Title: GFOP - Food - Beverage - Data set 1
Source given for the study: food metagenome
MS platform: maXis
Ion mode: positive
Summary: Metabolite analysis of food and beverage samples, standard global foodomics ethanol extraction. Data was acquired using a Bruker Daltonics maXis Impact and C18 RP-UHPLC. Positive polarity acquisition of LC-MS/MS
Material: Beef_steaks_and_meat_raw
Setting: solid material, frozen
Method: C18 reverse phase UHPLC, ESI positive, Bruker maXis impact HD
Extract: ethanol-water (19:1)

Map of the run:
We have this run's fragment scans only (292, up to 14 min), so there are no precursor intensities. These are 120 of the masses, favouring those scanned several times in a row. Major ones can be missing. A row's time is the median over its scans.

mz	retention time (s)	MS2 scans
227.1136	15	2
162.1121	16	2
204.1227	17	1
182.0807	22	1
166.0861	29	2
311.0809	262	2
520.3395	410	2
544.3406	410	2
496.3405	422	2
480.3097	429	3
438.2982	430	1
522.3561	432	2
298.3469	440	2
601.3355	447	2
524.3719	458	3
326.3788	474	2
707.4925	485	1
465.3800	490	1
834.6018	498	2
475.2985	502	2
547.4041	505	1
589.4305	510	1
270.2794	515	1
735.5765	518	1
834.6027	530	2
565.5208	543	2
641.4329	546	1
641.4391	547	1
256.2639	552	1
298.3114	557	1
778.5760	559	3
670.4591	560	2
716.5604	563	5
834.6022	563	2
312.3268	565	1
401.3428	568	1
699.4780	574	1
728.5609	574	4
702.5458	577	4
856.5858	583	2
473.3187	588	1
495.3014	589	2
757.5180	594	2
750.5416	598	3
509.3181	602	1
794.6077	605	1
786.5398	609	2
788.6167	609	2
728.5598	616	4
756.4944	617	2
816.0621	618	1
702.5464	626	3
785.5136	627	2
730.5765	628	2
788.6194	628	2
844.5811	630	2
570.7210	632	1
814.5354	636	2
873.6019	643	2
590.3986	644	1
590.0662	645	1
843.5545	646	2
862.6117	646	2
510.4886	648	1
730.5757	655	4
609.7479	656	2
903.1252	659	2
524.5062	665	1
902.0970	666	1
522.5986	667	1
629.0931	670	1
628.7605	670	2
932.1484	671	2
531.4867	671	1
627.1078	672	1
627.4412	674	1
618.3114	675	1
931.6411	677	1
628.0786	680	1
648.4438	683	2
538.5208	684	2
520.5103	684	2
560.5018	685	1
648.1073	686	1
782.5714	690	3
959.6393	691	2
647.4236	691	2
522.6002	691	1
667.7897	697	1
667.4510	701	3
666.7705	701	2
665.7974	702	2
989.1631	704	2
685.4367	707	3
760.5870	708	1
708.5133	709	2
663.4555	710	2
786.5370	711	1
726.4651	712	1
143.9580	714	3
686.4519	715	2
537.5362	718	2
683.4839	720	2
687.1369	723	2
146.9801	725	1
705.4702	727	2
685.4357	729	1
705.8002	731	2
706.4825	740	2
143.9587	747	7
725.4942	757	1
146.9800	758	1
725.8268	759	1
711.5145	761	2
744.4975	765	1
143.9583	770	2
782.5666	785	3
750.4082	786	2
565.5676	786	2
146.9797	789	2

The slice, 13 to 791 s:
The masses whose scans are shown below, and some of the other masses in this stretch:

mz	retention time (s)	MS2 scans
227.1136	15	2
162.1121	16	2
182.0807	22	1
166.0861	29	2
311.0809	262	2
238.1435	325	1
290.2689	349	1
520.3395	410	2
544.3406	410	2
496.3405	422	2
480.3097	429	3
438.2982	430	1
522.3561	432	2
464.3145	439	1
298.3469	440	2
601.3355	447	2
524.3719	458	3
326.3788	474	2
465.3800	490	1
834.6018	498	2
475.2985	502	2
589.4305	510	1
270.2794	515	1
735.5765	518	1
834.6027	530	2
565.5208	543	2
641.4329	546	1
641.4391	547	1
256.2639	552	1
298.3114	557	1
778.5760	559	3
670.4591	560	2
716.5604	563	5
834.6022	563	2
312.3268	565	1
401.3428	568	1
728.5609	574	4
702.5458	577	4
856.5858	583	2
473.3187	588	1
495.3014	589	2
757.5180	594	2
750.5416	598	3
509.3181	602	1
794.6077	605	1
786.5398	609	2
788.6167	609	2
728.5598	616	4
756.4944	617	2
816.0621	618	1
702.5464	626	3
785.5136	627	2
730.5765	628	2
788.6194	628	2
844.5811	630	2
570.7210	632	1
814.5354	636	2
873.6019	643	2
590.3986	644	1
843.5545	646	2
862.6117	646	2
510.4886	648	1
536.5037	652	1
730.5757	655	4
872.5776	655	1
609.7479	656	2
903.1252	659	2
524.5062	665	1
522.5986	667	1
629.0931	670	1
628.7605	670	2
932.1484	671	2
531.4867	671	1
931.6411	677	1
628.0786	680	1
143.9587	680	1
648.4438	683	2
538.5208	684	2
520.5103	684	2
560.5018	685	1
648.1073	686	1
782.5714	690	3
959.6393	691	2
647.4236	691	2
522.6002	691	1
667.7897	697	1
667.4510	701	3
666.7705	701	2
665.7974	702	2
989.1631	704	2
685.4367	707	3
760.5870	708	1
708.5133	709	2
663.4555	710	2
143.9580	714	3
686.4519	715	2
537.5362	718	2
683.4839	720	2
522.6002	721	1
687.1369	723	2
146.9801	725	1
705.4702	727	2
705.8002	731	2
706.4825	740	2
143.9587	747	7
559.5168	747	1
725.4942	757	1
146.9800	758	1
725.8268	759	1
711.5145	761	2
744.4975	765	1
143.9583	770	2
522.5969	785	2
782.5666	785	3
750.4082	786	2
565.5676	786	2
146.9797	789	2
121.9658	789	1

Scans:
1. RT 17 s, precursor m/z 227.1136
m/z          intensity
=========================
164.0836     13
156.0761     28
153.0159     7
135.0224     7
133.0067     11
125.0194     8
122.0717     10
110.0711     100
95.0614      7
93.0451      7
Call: [M+H]+ of C9H14N4O3, probably Carnosine, NCCC(=O)NC(Cc1cnc[nH]1)C(=O)O. Estimated probability 0.82. Likely class: Peptidomimetics. This scan alone may not settle the call.
Chance of each structure for C9H14N4O3 [M+H]+:
- Carnosine, NCCC(=O)NC(Cc1cnc[nH]1)C(=O)O (0.82)
- other (0.18)
Peak assignments:
- 156.0761 = C6H10N3O2+ from *NC(Cc1cnc[nH]1)C(=O)O
- 122.0717 = C6H8N3+
- 110.0711 = C5H8N3+ histidine immonium
- 93.0451 = C5H5N2+

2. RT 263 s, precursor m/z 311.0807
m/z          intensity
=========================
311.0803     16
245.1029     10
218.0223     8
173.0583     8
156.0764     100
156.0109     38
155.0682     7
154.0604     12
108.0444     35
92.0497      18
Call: [M+H]+ of C12H14N4O4S, probably Sulfadimethoxine, COc1cc(NS(=O)(=O)c2ccc(N)cc2)nc(OC)n1. Estimated probability 0.79. Likely class: Benzene and substituted derivatives.
Chance of each structure for C12H14N4O4S [M+H]+:
- Sulfadimethoxine, COc1cc(NS(=O)(=O)c2ccc(N)cc2)nc(OC)n1 (0.79)
- sulphamoprine, COc1cc(OC)nc(NS(=O)(=O)c2ccc(N)cc2)n1 (0.09)
- Sulfadoxine, COc1ncnc(NS(=O)(=O)c2ccc(N)cc2)c1OC (0.05)
- other (0.07)
Peak assignments:
- 311.0803 = C12H15N4O4S+ (precursor)
- 245.1029 = C12H13N4O2+ loss of H2O2S
- 218.0223 = C6H8N3O4S+ from *S(=O)(=O)Nc1cc(OC)nc(OC)n1
- 156.0764 = C6H10N3O2+ from *Nc1cc(OC)nc(OC)n1
- 156.0109 = C6H6NO2S+ from *S(=O)(=O)c1ccc(N)cc1
- 154.0604 = C6H8N3O2+ from *Nc1cc(OC)nc(OC)n1
- 108.0444 = C6H6NO+
- 92.0497 = C6H6N+ from *c1ccc(N)cc1

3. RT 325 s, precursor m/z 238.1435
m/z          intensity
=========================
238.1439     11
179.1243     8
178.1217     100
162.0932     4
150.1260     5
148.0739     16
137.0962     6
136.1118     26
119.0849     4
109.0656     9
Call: Ion C13H20NO3+, likely [M+H]+ of C13H19NO3; structure open. Estimated probability 0.86.
Peak assignments:
- 238.1439 = C13H20NO3+ (precursor)
- 178.1217 = C11H16NO+ loss of C2H4O2
- 137.0962 = C9H13O+
- 136.1118 = C9H14N+
- 119.0849 = C9H11+
- 109.0656 = C7H9O+

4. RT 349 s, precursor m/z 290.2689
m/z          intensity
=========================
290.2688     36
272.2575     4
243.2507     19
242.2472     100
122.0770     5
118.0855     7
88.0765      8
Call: Ion C16H36NO3+, likely [M+H]+ of C16H35NO3; structure open. Estimated probability 0.81. Likely class: Organonitrogen compounds.
Chance of each structure for C16H35NO3 [M+H]+:
- N,N-bis(2-hydroxyethyl)dodecan-1-amine oxide, CCCCCCCCCCCC[N+]([O-])(CCO)CCO (0.46)
- other (0.54)
Peak assignments:
- 290.2688 = C16H36NO3+ (precursor)
- 242.2472 = C15H32NO+ loss of CH4O2
- 118.0855 = C5H12NO2+
- 88.0765 = C4H10NO+

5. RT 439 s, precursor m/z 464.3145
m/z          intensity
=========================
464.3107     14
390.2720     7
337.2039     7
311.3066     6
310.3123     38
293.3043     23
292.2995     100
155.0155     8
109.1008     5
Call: Tentatively the lipid LPE O-18:2 (C23H46NO6P, [M+H]+). This scan alone may not settle the call. Estimated probability 0.52.
Peak assignments:
- 464.3107 = C23H47NO6P+ (precursor)
- 292.2995 = C20H38N+
- 109.1008 = C8H13+

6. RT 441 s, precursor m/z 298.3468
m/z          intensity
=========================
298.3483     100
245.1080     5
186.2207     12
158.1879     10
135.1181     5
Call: Ion formula C20H44N+; adduct and structure open.

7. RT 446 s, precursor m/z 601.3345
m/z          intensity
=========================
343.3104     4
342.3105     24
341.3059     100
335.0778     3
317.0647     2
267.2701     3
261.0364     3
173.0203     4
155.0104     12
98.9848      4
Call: Likely the lipid LPI 18:0 (C27H53O12P, [M+H]+). Estimated probability 0.78.
Peak assignments:
- 341.3059 = C21H41O3+
- 173.0203 = C3H10O6P+
- 155.0104 = C3H8O5P+
- 98.9848 = H4O4P+

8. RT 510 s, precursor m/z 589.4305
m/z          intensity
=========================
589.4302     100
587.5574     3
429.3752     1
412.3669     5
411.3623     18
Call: Tentative composition C30H62NaO9+. Another ion of the same compound would help confirm this.

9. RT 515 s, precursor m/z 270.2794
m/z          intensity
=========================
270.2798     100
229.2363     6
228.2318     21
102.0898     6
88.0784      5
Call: Ion C17H36NO+, likely [M+H]+ of C17H35NO; structure open. Estimated probability 0.90. Likely class: Fatty Acyls.
Chance of each structure for C17H35NO [M+H]+:
- N-dodecylpentanamide, CCCCCCCCCCCCNC(=O)CCCC (0.12)
- N-propyltetradecanamide, CCCCCCCCCCCCCC(=O)NCCC (0.05)
- N-(propan-2-yl)tetradecanamide, CCCCCCCCCCCCCC(=O)NC(C)C (0.04)
- other (0.79)
Peak assignments:
- 270.2798 = C17H36NO+ (precursor)
- 228.2318 = C14H30NO+ loss of C3H6

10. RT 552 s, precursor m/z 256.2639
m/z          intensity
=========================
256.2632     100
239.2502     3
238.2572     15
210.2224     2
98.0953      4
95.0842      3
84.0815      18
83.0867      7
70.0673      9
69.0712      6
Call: Ion formula C16H34NO+; adduct and structure open. This scan alone may not settle the call.

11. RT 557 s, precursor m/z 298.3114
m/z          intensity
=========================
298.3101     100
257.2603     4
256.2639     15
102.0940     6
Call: Ion C19H40NO+, likely [M+H]+ of C19H39NO; structure open. This scan alone may not settle the call. Estimated probability 0.73.
Chance of each structure for C19H39NO [M+H]+:
- Hexadecanoic acid propylamide, CCCCCCCCCCCCCCCC(=O)NCCC (0.30)
- Palmitoylisopropylamide, CCCCCCCCCCCCCCCC(=O)NC(C)C (0.07)
- other (0.63)
Peak assignments:
- 298.3101 = C19H40NO+ (precursor)
- 256.2639 = C16H34NO+ loss of C3H6

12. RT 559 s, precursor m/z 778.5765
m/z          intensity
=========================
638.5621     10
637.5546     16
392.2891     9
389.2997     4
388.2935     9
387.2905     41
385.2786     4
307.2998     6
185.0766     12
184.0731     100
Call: Tentative composition C45H81NO7P+. Estimated probability 0.82. Likely class: Glycerophospholipids.
Peak assignments:
- 638.5621 = C39H77NO3P+
- 637.5546 = C43H73O3+
- 392.2891 = C20H43NO4P+
- 387.2905 = C25H39O3+
- 307.2998 = C21H39O+
- 184.0731 = C5H15NO4P+

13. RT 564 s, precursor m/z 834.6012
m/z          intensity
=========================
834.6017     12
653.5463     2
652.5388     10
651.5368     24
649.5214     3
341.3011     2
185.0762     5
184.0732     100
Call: Lipid: PC 40:6 (C48H84NO8P, [M+H]+).
Peak assignments:
- 834.6017 = C48H85NO8P+ (precursor)
- 184.0732 = C5H15NO4P+

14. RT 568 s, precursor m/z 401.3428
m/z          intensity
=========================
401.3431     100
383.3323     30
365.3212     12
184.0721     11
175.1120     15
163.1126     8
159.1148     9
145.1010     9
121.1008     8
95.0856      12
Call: Tentative formulas, best first: C27H45O2+, score 0.94. Assuming C27H45O2+: assigned product ions: 383.3323 C27H43O+, 365.3212 C27H41+, 175.1120 C12H15O+, 145.1010 C11H13+, 121.1008 C9H13+, 95.0856 C7H11+. Precursor loses H2O to 383.3323, 2 H2O to 365.3212.

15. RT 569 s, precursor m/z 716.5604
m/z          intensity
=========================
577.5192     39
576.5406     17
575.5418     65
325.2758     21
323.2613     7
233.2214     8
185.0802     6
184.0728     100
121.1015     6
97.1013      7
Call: Ion formula C40H79NO7P+; adduct and structure open. Estimated probability 0.95. Likely class: Glycerophospholipids.
Peak assignments:
- 577.5192 = C37H69O4+
- 575.5418 = C38H71O3+
- 325.2758 = C23H35N+•
- 185.0802 = C9H13O4+
- 184.0728 = C5H15NO4P+
- 121.1015 = C9H13+
- 97.1013 = C7H13+

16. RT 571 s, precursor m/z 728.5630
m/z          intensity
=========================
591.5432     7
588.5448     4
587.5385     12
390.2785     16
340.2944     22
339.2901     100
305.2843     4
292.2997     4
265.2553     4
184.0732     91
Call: Ion formula C41H79NO7P+; adduct and structure open. Estimated probability 0.93. Likely class: Glycerophospholipids.
Peak assignments:
- 591.5432 = C35H76O4P+
- 587.5385 = C39H71O3+
- 339.2901 = C21H39O3+
- 305.2843 = C21H37O+
- 292.2997 = C20H38N+
- 184.0732 = C5H15NO4P+

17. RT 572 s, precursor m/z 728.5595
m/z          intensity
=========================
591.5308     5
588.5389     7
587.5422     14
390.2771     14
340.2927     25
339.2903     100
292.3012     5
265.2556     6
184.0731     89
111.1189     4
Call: Ion formula C41H79NO7P+; adduct and structure open. Estimated probability 0.99. Likely class: Glycerophospholipids.
Peak assignments:
- 591.5308 = C38H71O4+
- 587.5422 = C39H71O3+
- 339.2903 = C21H39O3+
- 292.3012 = C20H38N+
- 184.0731 = C5H15NO4P+

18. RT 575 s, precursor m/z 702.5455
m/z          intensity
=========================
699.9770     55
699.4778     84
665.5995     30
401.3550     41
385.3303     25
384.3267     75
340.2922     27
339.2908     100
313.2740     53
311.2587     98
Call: Ion formula C39H77NO7P+; adduct and structure open. Estimated probability 1.00. Likely class: Glycerophospholipids.
Peak assignments:
- 384.3267 = C26H42NO+
- 313.2740 = C19H37O3+
- 311.2587 = C19H35O3+

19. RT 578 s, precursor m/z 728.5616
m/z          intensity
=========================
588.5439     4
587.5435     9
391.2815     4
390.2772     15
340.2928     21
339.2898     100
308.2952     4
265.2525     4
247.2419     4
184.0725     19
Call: Ion formula C41H79NO7P+; adduct and structure open. Estimated probability 0.99. Likely class: Glycerophospholipids.
Peak assignments:
- 339.2898 = C21H39O3+
- 184.0725 = C5H15NO4P+

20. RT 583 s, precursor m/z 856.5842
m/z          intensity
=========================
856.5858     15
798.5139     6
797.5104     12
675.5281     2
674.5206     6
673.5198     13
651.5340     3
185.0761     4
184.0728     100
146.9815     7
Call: Tentative composition C48H84NNaO8P+. Another ion of the same compound would help confirm this. Estimated probability 0.58.
Peak assignments:
- 856.5858 = C48H84NNaO8P+ (precursor)
- 797.5104 = C45H75NaO8P+ loss of C3H9N
- 146.9815 = C2H5NaO4P+

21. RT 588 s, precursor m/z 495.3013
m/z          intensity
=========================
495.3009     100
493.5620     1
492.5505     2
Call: Tentative composition C33H39N2O2+. This scan alone may not settle the call.

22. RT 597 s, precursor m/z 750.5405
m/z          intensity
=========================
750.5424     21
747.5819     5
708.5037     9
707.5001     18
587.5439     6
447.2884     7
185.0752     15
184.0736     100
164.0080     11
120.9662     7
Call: Tentative composition C43H77NO7P+. Estimated probability 0.66. Likely class: Glycerophospholipids.
Peak assignments:
- 750.5424 = C43H77NO7P+ (precursor)
- 707.5001 = C41H72O7P+ loss of C2H5N
- 184.0736 = C5H15NO4P+

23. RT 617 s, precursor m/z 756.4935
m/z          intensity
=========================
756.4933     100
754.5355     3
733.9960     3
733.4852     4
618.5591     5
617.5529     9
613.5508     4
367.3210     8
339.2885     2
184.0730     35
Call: Likely the lipid PC 36:8 (C44H72NO8P, [M+H-H2O]+). This scan alone may not settle the call. Estimated probability 0.72.
Peak assignments:
- 756.4933 = C44H71NO7P+ (precursor)
- 617.5529 = C43H71NO+•
- 367.3210 = C23H43O3+
- 339.2885 = C21H39O3+
- 184.0730 = C5H15NO4P+

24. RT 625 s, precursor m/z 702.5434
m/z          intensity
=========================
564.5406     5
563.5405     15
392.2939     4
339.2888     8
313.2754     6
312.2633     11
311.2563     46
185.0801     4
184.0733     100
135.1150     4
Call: Tentative composition C39H77NO7P+. Estimated probability 0.80. Likely class: Glycerophospholipids.
Peak assignments:
- 563.5405 = C37H71O3+
- 339.2888 = C21H39O3+
- 311.2563 = C19H35O3+
- 185.0801 = C9H13O4+
- 184.0733 = C5H15NO4P+

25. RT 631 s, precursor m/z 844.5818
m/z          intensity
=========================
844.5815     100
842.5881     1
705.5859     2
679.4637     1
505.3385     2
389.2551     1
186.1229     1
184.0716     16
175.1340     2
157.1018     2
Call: Tentative composition C49H83NO8P+. This scan alone may not settle the call. Estimated probability 0.74.
Peak assignments:
- 844.5815 = C49H83NO8P+ (precursor)
- 157.1018 = C12H13+

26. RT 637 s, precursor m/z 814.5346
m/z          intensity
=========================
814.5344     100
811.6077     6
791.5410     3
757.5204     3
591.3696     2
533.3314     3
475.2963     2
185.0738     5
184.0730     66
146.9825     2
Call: Tentative composition C47H77NO8P+. This scan alone may not settle the call. Estimated probability 0.78.
Peak assignments:
- 814.5344 = C47H77NO8P+ (precursor)
- 757.5204 = C45H74O7P+ loss of C2H3NO
- 184.0730 = C5H15NO4P+

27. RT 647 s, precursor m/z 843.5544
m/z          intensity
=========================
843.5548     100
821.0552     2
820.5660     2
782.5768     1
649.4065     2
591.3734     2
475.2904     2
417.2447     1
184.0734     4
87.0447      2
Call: Small ions: 87.0447 C4H7O2+.

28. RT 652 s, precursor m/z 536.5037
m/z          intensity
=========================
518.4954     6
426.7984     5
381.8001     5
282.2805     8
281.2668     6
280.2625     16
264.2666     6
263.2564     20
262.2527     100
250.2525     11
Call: Tentatively the lipid Cer 34:2;O2 (C34H65NO3, [M+H]+). Estimated probability 0.54.
Peak assignments:
- 518.4954 = C34H64NO2+ loss of H2O
- 282.2805 = C18H36NO+
- 280.2625 = C18H34NO+
- 264.2666 = C18H34N+
- 262.2527 = C18H32N+
- 250.2525 = C17H32N+

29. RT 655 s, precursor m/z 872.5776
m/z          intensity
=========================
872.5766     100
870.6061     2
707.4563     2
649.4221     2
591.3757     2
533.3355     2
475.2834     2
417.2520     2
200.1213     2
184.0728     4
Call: Tentative composition C50H83NO9P+. This scan alone may not settle the call. Estimated probability 0.70.
Peak assignments:
- 872.5766 = C50H83NO9P+ (precursor)
- 649.4221 = C37H62O7P+
- 533.3355 = C31H50O5P+
- 417.2520 = C25H38O3P+
- 184.0728 = C5H15NO4P+

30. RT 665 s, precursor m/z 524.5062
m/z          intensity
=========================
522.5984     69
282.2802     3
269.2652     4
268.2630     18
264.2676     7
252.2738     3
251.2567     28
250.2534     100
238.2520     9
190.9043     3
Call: Tentatively the lipid Cer 33:1;O2 (C33H65NO3, [M+H]+). This scan alone may not settle the call. Estimated probability 0.57.
Peak assignments:
- 268.2630 = C17H34NO+
- 264.2676 = C18H34N+
- 250.2534 = C17H32N+
- 238.2520 = C16H32N+

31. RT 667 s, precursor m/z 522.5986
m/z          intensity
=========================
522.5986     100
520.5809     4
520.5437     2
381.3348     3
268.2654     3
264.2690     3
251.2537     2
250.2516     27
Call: Ion formula C36H76N+; adduct and structure open.

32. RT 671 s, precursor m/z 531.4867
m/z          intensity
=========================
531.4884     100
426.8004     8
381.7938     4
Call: Ion formula C32H64N2NaO2+; adduct and structure open. Another ion of the same compound would help confirm this.

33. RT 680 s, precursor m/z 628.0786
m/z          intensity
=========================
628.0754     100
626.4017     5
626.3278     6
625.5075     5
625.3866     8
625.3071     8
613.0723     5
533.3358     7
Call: Reads as inorganic or metal-containing ion. This scan alone may not settle the call. Estimated probability 0.77.

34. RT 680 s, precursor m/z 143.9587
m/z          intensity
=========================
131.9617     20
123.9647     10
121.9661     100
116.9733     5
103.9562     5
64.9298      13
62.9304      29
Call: Reads as inorganic or metal-containing ion. Estimated probability 0.80.

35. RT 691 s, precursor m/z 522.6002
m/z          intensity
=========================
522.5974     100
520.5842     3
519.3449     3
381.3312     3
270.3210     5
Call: Tentative composition C36H76N+. This scan alone may not settle the call.

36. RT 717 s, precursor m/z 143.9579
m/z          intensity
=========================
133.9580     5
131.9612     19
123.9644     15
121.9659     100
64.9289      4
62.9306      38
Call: Reads as inorganic or metal-containing ion. Estimated probability 0.80.

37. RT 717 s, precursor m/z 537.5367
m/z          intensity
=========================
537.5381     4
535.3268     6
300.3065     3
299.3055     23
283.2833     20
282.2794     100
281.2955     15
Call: Tentatively N-[2-(hexadecanoylamino)ethyl]hexadecanamide, CCCCCCCCCCCCCCCC(=O)NCCNC(=O)CCCCCCCCCCCCCCC or a related isomer (C34H68N2O2, [M+H]+). Estimated probability 0.68. Likely class: Fatty Acyls.
Peak assignments:
- 537.5381 = C34H69N2O2+ (precursor)
- 299.3055 = C18H39N2O+
- 282.2794 = C18H36NO+
- 281.2955 = C18H37N2+

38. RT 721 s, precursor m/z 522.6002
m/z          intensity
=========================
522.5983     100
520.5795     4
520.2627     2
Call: Ion formula C36H76N+; adduct and structure open. This scan alone may not settle the call.

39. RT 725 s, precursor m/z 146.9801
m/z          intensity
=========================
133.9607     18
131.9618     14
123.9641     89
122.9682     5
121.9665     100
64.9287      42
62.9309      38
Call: Reads as inorganic or metal-containing ion. Estimated probability 0.80.

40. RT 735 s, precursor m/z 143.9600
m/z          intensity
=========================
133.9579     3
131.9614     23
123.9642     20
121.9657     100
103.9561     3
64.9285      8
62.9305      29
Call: Reads as inorganic or metal-containing ion. Estimated probability 0.80.

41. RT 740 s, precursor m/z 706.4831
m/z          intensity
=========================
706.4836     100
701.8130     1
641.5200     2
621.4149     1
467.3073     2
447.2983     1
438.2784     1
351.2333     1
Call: Tentative composition C37H71NO9P+. What was isolated is the M+2 isotope of that ion.

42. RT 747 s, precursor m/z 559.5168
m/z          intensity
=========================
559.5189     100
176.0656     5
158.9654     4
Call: Reads as inorganic or metal-containing ion. This scan alone may not settle the call. Estimated probability 0.78.

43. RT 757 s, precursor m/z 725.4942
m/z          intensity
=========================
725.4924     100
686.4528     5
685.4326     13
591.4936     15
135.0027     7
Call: Tentative composition C39H73NaO8P+. What was isolated is the M+2 isotope of that ion.

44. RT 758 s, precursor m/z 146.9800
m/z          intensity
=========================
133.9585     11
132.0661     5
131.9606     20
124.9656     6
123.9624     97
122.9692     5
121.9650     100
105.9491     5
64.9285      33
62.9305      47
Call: Reads as inorganic or metal-containing ion. Estimated probability 0.80.

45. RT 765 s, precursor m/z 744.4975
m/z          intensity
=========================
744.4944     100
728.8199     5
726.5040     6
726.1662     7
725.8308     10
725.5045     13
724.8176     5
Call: Ion formula C41H72NNaO7P+; adduct and structure open. Another ion of the same compound would help confirm this.

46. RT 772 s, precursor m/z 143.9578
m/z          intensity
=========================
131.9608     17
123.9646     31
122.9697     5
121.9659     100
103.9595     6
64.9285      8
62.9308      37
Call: Reads as inorganic or metal-containing ion. Estimated probability 0.80.

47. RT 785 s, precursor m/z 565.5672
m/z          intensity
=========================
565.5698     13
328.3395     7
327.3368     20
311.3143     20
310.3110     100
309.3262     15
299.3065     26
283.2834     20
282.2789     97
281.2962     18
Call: Tentatively N-[2-(hexadecanoylamino)ethyl]octadecanamide, CCCCCCCCCCCCCCCCCC(=O)NCCNC(=O)CCCCCCCCCCCCCCC or a related isomer (C36H72N2O2, [M+H]+). Estimated probability 0.64. Likely class: Fatty Acyls.
Peak assignments:
- 565.5698 = C36H73N2O2+ (precursor)
- 327.3368 = C20H43N2O+
- 310.3110 = C20H40NO+
- 309.3262 = C20H41N2+
- 299.3065 = C18H39N2O+
- 282.2789 = C18H36NO+
- 281.2962 = C18H37N2+

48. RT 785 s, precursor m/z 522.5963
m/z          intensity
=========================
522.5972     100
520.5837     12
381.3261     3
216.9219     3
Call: Ion formula C36H76N+; adduct and structure open.

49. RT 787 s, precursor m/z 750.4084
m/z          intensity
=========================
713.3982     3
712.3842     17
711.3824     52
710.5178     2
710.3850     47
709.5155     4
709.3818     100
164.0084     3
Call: Tentative formulas, best first: C39H60NO13+, score 0.15.

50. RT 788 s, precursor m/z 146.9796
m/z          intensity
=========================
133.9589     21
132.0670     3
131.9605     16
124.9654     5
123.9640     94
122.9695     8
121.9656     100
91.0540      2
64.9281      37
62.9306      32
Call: Reads as inorganic or metal-containing ion. Estimated probability 0.80.

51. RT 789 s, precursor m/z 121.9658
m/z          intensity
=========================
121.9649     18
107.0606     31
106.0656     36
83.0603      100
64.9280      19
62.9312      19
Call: Reads as inorganic or metal-containing ion. This scan alone may not settle the call. Estimated probability 0.71.

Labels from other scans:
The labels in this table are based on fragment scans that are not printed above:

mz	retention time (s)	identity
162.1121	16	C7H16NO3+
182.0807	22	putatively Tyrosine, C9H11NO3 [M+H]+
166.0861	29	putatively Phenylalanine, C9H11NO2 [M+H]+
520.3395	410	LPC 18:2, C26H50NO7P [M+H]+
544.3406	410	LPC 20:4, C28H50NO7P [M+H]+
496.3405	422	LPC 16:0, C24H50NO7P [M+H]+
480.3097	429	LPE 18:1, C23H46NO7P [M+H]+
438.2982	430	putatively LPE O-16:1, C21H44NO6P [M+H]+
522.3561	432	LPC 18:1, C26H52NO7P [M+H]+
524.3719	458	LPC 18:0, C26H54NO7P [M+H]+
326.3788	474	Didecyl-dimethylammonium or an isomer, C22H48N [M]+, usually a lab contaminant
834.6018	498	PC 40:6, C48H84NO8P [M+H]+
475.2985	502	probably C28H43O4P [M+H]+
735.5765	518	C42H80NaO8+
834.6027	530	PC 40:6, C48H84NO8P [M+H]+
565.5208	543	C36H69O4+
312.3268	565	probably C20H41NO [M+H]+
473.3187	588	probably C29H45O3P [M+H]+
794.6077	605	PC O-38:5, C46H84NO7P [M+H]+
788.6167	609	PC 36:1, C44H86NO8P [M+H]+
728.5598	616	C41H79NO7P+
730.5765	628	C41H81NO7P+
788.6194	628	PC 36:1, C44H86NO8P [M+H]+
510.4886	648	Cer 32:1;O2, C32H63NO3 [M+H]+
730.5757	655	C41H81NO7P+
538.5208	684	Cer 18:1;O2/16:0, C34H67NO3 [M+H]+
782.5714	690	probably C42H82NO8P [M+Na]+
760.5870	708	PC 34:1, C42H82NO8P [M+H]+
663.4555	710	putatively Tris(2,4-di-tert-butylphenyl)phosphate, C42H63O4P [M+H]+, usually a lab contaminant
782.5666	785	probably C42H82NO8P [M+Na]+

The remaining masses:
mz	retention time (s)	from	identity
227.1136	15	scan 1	likely Carnosine, C9H14N4O3 [M+H]+
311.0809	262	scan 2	likely Sulfadimethoxine, C12H14N4O4S [M+H]+, often an added standard
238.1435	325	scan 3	probably C13H19NO3 [M+H]+
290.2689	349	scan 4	probably C16H35NO3 [M+H]+
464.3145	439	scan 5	tentatively LPE O-18:2, C23H46NO6P [M+H]+
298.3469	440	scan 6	probably C20H44N+
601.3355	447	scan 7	likely LPI 18:0, C27H53O12P [M+H]+
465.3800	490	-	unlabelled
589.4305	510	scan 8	tentatively C30H62NaO9+
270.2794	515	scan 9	probably C17H35NO [M+H]+
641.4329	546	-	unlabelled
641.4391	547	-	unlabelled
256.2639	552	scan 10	probably C16H34NO+
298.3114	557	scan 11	probably C19H39NO [M+H]+
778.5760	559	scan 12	tentatively C45H81NO7P+
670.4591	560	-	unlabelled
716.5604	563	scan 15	C40H79NO7P+
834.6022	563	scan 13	PC 40:6, C48H84NO8P [M+H]+
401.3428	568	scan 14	unlabelled
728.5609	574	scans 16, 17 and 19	C41H79NO7P+
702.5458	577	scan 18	C39H77NO7P+
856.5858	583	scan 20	tentatively C48H84NNaO8P+
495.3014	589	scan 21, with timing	tentatively C33H39N2O2+, though it may just be [M+Na]+ of the molecule that gives 473.3187 (C29H45O3P)
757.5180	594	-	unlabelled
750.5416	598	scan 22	tentatively C43H77NO7P+
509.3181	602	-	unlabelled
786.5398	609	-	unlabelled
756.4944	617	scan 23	likely PC 36:8, C44H72NO8P [M+H-H2O]+
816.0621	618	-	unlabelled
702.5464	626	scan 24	tentatively C39H77NO7P+
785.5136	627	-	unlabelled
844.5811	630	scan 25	tentatively C49H83NO8P+
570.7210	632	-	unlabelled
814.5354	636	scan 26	tentatively C47H77NO8P+
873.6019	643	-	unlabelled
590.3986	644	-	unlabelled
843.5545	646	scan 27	unlabelled
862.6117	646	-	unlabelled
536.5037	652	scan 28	tentatively Cer 34:2;O2, C34H65NO3 [M+H]+
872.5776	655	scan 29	tentatively C50H83NO9P+
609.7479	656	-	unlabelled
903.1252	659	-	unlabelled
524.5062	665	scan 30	tentatively Cer 33:1;O2, C33H65NO3 [M+H]+
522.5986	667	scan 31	probably C36H76N+
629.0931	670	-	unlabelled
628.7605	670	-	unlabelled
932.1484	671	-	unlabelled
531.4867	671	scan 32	probably C32H64N2NaO2+
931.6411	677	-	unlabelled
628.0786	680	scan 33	probably an inorganic or metal-containing ion
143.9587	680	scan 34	probably an inorganic or metal-containing ion
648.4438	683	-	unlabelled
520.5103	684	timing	probably [M+H-H2O]+ of the molecule that gives 538.5208 (Cer 18:1;O2/16:0)
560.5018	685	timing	probably [M+Na]+ of the molecule that gives 538.5208 (Cer 18:1;O2/16:0)
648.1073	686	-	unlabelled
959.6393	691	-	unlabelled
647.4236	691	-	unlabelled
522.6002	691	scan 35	tentatively C36H76N+
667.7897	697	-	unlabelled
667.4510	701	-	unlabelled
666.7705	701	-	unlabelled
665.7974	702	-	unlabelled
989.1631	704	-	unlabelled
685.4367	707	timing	probably [M+Na]+ of the molecule that gives 663.4555 (putatively Tris(2,4-di-tert-butylphenyl)phosphate), usually a lab contaminant
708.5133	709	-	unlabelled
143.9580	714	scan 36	probably an inorganic or metal-containing ion
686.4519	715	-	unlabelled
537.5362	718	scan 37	tentatively N-[2-(hexadecanoylamino)ethyl]hexadecanamide or an isomer, C34H68N2O2 [M+H]+, usually a lab contaminant
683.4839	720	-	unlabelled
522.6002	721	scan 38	probably C36H76N+
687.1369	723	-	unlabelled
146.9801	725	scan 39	probably an inorganic or metal-containing ion
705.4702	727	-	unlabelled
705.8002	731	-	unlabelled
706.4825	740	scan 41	perhaps an isotope peak of C37H71NO9P+
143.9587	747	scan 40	probably an inorganic or metal-containing ion
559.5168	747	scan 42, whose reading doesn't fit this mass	unlabelled
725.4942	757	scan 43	perhaps an isotope peak of C39H73NaO8P+
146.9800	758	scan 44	probably an inorganic or metal-containing ion
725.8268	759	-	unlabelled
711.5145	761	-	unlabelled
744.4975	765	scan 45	probably C41H72NNaO7P+
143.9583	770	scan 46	probably an inorganic or metal-containing ion
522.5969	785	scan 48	probably C36H76N+
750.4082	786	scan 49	unlabelled
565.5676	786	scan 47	tentatively N-[2-(hexadecanoylamino)ethyl]octadecanamide or an isomer, C36H72N2O2 [M+H]+, usually a lab contaminant
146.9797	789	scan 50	probably an inorganic or metal-containing ion
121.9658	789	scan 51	probably an inorganic or metal-containing ion

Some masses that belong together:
- At 684 s, 3 masses probably come from one molecule, Cer 18:1;O2/16:0 (C34H67NO3): 538.5208 [M+H]+, 560.5018 [M+Na]+ and 520.5103 [M+H-H2O]+.
- At 710 s, 2 masses probably come from one molecule, putatively Tris(2,4-di-tert-butylphenyl)phosphate (C42H63O4P), usually a lab contaminant: 663.4555 [M+H]+ and 685.4367 [M+Na]+.